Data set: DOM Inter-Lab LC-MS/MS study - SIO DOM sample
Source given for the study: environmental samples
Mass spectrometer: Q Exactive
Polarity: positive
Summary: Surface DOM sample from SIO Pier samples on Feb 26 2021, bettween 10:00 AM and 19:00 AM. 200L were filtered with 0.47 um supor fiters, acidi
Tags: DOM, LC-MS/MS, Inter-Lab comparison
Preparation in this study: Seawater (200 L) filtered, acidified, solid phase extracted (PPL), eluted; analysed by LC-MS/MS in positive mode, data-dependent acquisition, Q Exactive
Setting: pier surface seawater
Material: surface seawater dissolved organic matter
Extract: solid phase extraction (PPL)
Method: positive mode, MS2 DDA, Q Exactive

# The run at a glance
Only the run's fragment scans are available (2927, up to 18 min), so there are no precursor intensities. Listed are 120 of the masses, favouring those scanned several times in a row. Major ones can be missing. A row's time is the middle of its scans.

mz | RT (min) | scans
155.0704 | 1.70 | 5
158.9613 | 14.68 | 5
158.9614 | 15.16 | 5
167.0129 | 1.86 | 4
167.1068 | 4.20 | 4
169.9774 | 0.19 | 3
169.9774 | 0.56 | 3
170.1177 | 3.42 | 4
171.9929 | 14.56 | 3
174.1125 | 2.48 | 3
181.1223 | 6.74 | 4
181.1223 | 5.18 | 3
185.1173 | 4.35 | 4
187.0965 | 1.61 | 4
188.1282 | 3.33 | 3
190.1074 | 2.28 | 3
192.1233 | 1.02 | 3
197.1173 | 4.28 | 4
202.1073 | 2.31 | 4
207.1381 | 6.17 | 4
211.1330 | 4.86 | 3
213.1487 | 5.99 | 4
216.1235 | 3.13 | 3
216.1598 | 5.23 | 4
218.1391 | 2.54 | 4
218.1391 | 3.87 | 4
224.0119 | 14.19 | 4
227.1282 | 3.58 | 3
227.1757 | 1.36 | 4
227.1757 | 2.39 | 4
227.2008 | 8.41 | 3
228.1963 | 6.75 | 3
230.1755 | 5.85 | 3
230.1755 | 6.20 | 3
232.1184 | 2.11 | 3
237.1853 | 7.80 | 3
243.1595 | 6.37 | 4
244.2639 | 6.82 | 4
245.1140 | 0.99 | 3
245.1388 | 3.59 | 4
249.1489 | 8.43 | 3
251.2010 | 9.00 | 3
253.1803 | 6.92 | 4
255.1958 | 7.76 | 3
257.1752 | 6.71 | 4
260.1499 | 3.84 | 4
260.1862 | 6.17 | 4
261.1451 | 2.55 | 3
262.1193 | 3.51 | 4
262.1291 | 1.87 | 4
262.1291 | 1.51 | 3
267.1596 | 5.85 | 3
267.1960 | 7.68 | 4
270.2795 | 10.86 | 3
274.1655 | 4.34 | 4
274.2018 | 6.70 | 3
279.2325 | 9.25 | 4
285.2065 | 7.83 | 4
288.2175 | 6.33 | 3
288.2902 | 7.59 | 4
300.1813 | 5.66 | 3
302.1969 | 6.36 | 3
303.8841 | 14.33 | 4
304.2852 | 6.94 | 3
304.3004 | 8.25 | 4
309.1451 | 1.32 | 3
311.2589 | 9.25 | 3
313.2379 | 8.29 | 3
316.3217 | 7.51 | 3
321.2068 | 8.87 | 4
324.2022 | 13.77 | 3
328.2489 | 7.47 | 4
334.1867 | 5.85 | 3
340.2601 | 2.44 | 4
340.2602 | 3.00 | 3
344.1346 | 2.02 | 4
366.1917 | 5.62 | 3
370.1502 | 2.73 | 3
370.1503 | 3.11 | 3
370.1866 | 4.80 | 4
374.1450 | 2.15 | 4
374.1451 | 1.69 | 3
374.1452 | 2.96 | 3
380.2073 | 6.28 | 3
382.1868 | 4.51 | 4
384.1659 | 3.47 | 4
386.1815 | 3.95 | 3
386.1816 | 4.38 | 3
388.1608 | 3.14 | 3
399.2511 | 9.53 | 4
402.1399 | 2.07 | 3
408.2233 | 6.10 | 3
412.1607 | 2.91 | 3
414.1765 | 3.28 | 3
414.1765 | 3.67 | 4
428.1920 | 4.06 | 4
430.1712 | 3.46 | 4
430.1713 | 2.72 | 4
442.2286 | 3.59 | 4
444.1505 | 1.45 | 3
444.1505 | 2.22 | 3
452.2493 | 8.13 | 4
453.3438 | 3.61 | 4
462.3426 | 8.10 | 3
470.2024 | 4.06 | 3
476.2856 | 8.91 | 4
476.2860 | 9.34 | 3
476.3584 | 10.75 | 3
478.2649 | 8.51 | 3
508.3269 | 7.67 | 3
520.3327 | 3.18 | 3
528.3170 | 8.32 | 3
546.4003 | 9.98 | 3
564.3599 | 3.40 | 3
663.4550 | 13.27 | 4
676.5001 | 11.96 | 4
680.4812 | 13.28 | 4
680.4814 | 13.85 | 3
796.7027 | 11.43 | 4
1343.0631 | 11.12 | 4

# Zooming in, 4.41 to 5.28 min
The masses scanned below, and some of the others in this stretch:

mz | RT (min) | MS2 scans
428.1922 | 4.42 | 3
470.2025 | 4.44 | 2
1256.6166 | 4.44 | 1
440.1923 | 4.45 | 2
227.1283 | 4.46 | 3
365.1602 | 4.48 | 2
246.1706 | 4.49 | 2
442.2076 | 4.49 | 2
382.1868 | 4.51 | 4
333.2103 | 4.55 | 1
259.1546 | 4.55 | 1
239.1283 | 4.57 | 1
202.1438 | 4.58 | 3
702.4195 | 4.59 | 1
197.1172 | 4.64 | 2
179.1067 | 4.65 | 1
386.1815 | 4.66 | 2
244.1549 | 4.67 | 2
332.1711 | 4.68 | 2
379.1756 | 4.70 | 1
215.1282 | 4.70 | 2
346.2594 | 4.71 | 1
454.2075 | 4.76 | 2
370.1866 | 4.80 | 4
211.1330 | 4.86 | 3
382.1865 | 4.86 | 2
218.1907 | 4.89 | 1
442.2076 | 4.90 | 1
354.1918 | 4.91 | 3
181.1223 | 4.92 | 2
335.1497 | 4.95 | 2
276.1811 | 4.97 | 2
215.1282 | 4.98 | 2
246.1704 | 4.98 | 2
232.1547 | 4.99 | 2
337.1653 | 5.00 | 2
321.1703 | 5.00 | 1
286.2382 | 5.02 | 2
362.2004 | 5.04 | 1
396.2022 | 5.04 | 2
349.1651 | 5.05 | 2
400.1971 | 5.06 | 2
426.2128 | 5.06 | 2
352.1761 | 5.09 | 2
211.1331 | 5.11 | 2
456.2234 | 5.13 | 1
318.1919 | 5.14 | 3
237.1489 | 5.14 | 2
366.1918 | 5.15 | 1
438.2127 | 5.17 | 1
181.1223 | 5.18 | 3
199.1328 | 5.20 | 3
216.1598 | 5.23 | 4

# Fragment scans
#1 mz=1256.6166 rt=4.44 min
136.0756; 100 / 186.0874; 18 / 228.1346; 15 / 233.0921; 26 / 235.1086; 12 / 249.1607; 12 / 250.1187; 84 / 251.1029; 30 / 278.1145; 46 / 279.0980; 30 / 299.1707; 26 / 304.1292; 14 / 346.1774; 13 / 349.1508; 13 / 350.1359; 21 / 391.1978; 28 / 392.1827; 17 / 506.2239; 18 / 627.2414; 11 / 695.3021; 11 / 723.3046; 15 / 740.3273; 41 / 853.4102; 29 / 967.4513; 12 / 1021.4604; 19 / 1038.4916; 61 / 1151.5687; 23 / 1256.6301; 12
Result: By mass alone: 136.0756 C8H10NO+.

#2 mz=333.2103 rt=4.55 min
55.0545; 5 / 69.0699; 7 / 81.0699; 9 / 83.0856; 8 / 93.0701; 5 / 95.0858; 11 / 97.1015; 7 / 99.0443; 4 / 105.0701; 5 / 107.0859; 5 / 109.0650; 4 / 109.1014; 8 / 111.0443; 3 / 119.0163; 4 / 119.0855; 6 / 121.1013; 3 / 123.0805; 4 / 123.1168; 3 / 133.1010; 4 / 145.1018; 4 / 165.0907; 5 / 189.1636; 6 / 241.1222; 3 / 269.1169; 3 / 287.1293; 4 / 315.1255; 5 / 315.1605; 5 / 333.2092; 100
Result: Tentative formulas, best first: C17H33O4S+ 0.63. Top candidate: [M+H]+ of C17H32O4S. Under C17H33O4S+: fragments: 95.0858 C7H11+, 81.0699 C6H9+.

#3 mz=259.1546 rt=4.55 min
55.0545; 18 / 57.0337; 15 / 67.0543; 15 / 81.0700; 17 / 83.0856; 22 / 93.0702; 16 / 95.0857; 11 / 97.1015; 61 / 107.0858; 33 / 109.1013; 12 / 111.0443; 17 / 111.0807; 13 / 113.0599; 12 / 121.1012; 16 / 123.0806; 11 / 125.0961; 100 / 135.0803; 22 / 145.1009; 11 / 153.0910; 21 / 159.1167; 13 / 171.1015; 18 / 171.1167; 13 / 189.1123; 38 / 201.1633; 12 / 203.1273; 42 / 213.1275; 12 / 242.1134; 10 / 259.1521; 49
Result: Losses from the precursor: C6H10O5 to 97.1015. Fragment formulas: 203.1273 C10H19O4+, 189.1123 C9H17O4+, 135.0803 C9H11O+, 125.0961 C8H13O+, 107.0858 C8H11+, 97.1015 C7H13+. Ion C13H23O5+, likely [M+H]+ of C13H22O5; structure open.
Candidates for C13H22O5 [M+H]+, with the chance of each: COC(=O)CCCCCCCC(=O)OCC1CO1 (in silico) 0.05 | 9-[(3-methyloxiran-2-yl)methoxy]-9-oxononanoic acid, CC1OC1COC(=O)CCCCCCCC(=O)O 0.04 | 10-(oxiran-2-ylmethoxy)-10-oxodecanoic acid, O=C(O)CCCCCCCCC(=O)OCC1CO1 0.03 | other 0.88

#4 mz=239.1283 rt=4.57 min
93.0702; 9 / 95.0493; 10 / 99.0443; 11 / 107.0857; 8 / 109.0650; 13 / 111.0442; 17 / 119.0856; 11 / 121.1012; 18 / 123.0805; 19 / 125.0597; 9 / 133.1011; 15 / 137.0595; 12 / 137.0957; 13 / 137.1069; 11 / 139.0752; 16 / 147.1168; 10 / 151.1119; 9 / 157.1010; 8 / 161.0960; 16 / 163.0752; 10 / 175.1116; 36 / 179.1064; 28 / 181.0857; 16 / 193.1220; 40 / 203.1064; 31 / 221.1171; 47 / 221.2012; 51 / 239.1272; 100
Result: Losses from the precursor: H2O to 221.1171, 2 H2O to 203.1064, CH2O2 to 193.1220, CH2O2 + H2O to 175.1116. Assigned product ions: 221.1171 C13H17O3+, 193.1220 C12H17O2+, 175.1116 C12H15O+. Composition C13H19O4+; not identified further.

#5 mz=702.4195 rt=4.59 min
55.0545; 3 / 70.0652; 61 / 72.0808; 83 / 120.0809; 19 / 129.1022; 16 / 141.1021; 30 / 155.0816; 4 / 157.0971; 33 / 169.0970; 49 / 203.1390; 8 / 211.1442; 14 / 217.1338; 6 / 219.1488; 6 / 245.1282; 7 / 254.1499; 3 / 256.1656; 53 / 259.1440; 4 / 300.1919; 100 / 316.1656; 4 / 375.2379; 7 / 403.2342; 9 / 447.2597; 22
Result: Assigned ions: 300.1919 C14H26N3O4+, 72.0808 C4H10N+. Ion formula probably C35H56N7O8+.

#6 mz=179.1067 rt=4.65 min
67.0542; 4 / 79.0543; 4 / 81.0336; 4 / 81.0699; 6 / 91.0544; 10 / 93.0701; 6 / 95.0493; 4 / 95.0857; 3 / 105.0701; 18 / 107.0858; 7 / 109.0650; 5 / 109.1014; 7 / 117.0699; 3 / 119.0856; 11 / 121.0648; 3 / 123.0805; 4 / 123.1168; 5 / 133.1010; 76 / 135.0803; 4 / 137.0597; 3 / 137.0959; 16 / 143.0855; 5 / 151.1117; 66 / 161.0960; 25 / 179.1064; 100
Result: Peaks explained: 161.0960 C11H13O+, 151.1117 C10H15O+, 137.0959 C9H13O+, 133.1010 C10H13+, 119.0856 C9H11+, 105.0701 C8H9+. Composition C11H15O2+; not identified further. May be an in-source fragment.

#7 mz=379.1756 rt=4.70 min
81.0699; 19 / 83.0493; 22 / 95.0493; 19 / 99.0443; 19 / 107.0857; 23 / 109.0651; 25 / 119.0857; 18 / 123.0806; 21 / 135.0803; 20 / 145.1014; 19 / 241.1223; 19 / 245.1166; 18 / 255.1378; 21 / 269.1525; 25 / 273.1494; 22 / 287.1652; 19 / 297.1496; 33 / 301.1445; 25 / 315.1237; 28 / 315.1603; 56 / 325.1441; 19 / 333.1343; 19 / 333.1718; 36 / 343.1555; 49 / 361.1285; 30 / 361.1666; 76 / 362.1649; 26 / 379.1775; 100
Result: Losses from the precursor: C2H6O to 333.1343, 3 H2O to 325.1441, CH2O2 + H2O to 315.1603. Peaks explained: 343.1555 C20H23O5+, 315.1603 C19H23O4+. Ion C20H27O7+, likely [M+H]+ of C20H26O7; structure open.

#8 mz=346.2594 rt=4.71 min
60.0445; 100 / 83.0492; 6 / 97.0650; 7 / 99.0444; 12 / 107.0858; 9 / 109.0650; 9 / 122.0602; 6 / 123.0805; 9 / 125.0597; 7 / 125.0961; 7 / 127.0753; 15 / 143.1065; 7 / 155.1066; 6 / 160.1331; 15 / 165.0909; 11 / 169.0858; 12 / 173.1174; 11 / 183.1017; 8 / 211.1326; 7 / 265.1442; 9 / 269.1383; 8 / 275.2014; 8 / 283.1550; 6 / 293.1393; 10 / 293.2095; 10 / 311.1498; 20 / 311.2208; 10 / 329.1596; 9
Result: Peaks explained: 169.0858 C9H13O3+, 160.1331 C8H18NO2+, 127.0753 C7H11O2+, 60.0445 C2H6NO+. Ion formula probably C18H36NO5+.

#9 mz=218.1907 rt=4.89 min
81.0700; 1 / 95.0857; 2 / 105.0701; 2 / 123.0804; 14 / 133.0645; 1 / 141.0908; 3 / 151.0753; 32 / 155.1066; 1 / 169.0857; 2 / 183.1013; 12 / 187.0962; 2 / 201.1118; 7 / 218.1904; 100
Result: By mass alone: 105.0701 C8H9+, 95.0857 C7H11+.

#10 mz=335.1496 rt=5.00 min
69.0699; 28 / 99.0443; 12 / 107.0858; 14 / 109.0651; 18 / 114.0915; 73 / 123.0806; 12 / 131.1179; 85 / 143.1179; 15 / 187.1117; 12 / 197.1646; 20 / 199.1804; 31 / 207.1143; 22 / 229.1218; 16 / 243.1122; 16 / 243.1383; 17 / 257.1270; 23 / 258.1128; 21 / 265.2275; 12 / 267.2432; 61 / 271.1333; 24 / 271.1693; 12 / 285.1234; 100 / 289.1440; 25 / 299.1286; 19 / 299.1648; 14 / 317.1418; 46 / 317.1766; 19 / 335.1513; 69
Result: Losses from the precursor: 2 H2O to 299.1286, CH2O2 to 289.1440, CH2O2 + H2O to 271.1333. By mass alone: 143.1179 C7H15N2O+, 131.1179 C6H15N2O+, 114.0915 C6H12NO+, 109.0651 C7H9O+, 69.0699 C5H9+.

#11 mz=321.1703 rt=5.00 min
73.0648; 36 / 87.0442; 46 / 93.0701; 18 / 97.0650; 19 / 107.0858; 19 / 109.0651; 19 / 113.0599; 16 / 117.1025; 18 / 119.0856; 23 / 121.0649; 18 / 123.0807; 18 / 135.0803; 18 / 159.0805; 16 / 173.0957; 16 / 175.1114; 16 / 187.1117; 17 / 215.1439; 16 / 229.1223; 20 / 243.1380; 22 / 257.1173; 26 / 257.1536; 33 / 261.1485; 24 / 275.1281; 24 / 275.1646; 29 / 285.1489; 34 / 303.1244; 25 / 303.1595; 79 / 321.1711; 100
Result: Assigned product ions: 303.1595 C18H23O4+, 285.1489 C18H21O3+, 87.0442 C4H7O2+, 73.0648 C4H9O+. Composition C18H25O5+; not identified further.

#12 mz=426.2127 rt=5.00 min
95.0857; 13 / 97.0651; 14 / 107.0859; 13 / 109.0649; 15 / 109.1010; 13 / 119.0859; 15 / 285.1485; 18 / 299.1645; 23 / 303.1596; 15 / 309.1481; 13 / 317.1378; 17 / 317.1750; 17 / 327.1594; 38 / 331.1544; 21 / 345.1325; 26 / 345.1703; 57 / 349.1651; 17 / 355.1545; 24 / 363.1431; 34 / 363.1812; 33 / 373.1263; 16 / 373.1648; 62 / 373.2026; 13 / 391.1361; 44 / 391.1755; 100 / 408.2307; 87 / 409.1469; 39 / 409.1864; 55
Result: Fragments: 409.1864 C21H29O8+, 391.1755 C21H27O7+, 373.1648 C21H25O6+, 345.1703 C20H25O5+. Ion C21H32NO8+, likely [M+NH4]+ of C21H28O8; structure open.

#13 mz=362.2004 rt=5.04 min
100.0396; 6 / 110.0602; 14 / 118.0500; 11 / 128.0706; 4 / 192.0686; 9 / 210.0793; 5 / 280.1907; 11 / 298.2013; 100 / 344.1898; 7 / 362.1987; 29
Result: Assigned ions: 298.2013 C16H28NO4+, 280.1907 C16H26NO3+, 118.0500 C4H8NO3+, 110.0602 C6H8NO+. Best formula C17H31NO5S as [M+H]+; not identified further.

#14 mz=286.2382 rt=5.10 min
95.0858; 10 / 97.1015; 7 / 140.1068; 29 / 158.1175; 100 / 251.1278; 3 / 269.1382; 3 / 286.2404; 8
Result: Assigned ions: 158.1175 C8H16NO2+, 140.1068 C8H14NO+. Ion C16H32NO3+, likely [M+H]+ of C16H31NO3; structure open.

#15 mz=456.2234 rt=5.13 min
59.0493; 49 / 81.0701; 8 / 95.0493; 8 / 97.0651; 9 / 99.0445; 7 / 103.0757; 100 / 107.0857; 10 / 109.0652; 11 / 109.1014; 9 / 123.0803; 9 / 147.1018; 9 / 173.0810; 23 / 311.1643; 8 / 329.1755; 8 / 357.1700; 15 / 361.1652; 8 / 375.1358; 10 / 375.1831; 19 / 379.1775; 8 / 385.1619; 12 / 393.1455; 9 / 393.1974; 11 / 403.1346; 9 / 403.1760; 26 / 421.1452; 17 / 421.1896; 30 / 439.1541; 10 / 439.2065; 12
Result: Composition C22H34NO9+; not identified further. This ion alone may not settle the call.

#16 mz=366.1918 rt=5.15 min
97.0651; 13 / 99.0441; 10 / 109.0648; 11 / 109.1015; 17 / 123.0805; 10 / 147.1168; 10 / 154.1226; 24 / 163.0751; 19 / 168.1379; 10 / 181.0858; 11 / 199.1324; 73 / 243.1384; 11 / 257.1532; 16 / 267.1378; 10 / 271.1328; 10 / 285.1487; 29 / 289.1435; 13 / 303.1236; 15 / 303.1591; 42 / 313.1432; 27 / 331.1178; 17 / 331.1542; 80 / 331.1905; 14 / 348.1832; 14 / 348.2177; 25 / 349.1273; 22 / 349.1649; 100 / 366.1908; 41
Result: Assigned product ions: 349.1649 C19H25O6+, 331.1542 C19H23O5+, 303.1591 C18H23O4+, 199.1324 C11H19O3+. Composition C19H28NO6+; not identified further.

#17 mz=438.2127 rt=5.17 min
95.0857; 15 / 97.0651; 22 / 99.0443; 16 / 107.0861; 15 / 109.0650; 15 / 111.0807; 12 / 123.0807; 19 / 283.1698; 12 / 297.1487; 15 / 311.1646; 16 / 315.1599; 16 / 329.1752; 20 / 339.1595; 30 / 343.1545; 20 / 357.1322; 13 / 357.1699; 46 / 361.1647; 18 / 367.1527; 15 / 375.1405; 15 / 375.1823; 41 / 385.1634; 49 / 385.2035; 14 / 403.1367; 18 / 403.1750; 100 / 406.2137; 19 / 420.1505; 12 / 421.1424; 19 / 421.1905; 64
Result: Assigned product ions: 403.1750 C22H27O7+, 385.1634 C22H25O6+. Ion C22H32NO8+, likely [M+NH4]+ of C22H28O8; structure open.

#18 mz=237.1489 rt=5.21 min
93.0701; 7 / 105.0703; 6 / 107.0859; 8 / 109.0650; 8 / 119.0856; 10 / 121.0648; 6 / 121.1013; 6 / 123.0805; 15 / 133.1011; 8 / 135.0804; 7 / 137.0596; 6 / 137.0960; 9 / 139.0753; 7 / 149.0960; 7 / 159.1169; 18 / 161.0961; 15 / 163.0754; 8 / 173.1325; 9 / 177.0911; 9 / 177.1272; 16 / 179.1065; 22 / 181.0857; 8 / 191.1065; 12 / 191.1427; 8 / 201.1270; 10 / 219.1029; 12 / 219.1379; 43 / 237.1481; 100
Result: Level 3: related to the [M+H-2H2O]+ ion of Dihydroartemisinin, CC1CCC2C(C)C(O)OC3OC4(C)CCC1C32OO4, with -C (-12.0000 Da). That gives C14H21O3+. The link is tentative.

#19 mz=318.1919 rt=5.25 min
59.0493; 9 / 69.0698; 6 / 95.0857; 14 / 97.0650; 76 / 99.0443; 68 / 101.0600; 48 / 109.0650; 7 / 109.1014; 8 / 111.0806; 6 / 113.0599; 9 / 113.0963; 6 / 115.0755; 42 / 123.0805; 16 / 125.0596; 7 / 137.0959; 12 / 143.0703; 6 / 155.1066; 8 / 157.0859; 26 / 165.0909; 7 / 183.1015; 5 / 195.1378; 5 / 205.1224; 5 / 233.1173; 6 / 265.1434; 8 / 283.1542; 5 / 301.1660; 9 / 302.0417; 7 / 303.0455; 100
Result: Peaks explained: 157.0859 C8H13O3+, 115.0755 C6H11O2+, 101.0600 C5H9O2+, 99.0443 C5H7O2+, 97.0650 C6H9O+, 95.0857 C7H11+. Ion C15H28NO6+, likely [M+NH4]+ of C15H24O6; structure open.

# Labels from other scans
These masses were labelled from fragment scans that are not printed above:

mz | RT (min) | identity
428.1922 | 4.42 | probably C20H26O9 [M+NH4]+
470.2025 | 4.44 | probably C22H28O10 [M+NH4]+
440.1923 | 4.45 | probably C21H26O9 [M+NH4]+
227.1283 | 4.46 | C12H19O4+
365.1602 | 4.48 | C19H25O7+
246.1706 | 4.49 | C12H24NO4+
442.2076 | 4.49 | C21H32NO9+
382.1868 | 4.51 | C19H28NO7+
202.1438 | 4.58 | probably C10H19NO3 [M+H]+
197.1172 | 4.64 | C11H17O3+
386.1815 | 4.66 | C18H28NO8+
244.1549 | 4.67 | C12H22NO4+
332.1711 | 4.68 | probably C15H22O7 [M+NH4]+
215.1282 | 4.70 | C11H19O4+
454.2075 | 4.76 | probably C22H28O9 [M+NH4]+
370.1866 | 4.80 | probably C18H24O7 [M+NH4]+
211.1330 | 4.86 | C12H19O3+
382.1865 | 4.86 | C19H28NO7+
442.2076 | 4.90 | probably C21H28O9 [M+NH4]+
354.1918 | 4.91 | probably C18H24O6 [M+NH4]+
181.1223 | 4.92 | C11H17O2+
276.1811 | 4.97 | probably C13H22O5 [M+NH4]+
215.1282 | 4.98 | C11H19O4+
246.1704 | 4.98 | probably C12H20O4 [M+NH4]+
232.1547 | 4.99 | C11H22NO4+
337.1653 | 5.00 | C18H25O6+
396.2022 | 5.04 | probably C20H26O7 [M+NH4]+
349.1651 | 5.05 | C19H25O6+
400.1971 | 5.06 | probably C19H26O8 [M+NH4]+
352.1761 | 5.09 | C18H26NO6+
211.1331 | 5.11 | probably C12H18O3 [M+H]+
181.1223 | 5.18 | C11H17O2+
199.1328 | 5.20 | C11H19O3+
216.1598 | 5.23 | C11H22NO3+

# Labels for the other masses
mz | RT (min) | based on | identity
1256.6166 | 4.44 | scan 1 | no label
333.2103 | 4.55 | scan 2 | no label
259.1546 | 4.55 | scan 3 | probably C13H22O5 [M+H]+
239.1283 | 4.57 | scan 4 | C13H19O4+
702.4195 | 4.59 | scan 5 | tentatively C35H56N7O8+
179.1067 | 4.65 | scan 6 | C11H15O2+
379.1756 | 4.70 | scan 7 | probably C20H26O7 [M+H]+
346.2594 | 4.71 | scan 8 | tentatively C18H36NO5+
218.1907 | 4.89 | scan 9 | no label
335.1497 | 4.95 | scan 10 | no label
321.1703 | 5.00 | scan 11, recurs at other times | C18H25O5+ (perhaps background, or a peak's tail)
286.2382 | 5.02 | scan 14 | probably C16H31NO3 [M+H]+
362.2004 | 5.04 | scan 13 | probably C17H31NO5S [M+H]+
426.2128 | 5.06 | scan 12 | probably C21H28O8 [M+NH4]+
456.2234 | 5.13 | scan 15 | probably C22H34NO9+
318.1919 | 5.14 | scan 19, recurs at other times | probably C15H24O6 [M+NH4]+ (perhaps background, or a peak's tail)
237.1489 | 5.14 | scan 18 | C14H21O3+
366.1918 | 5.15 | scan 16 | C19H28NO6+
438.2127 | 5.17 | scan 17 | probably C22H28O8 [M+NH4]+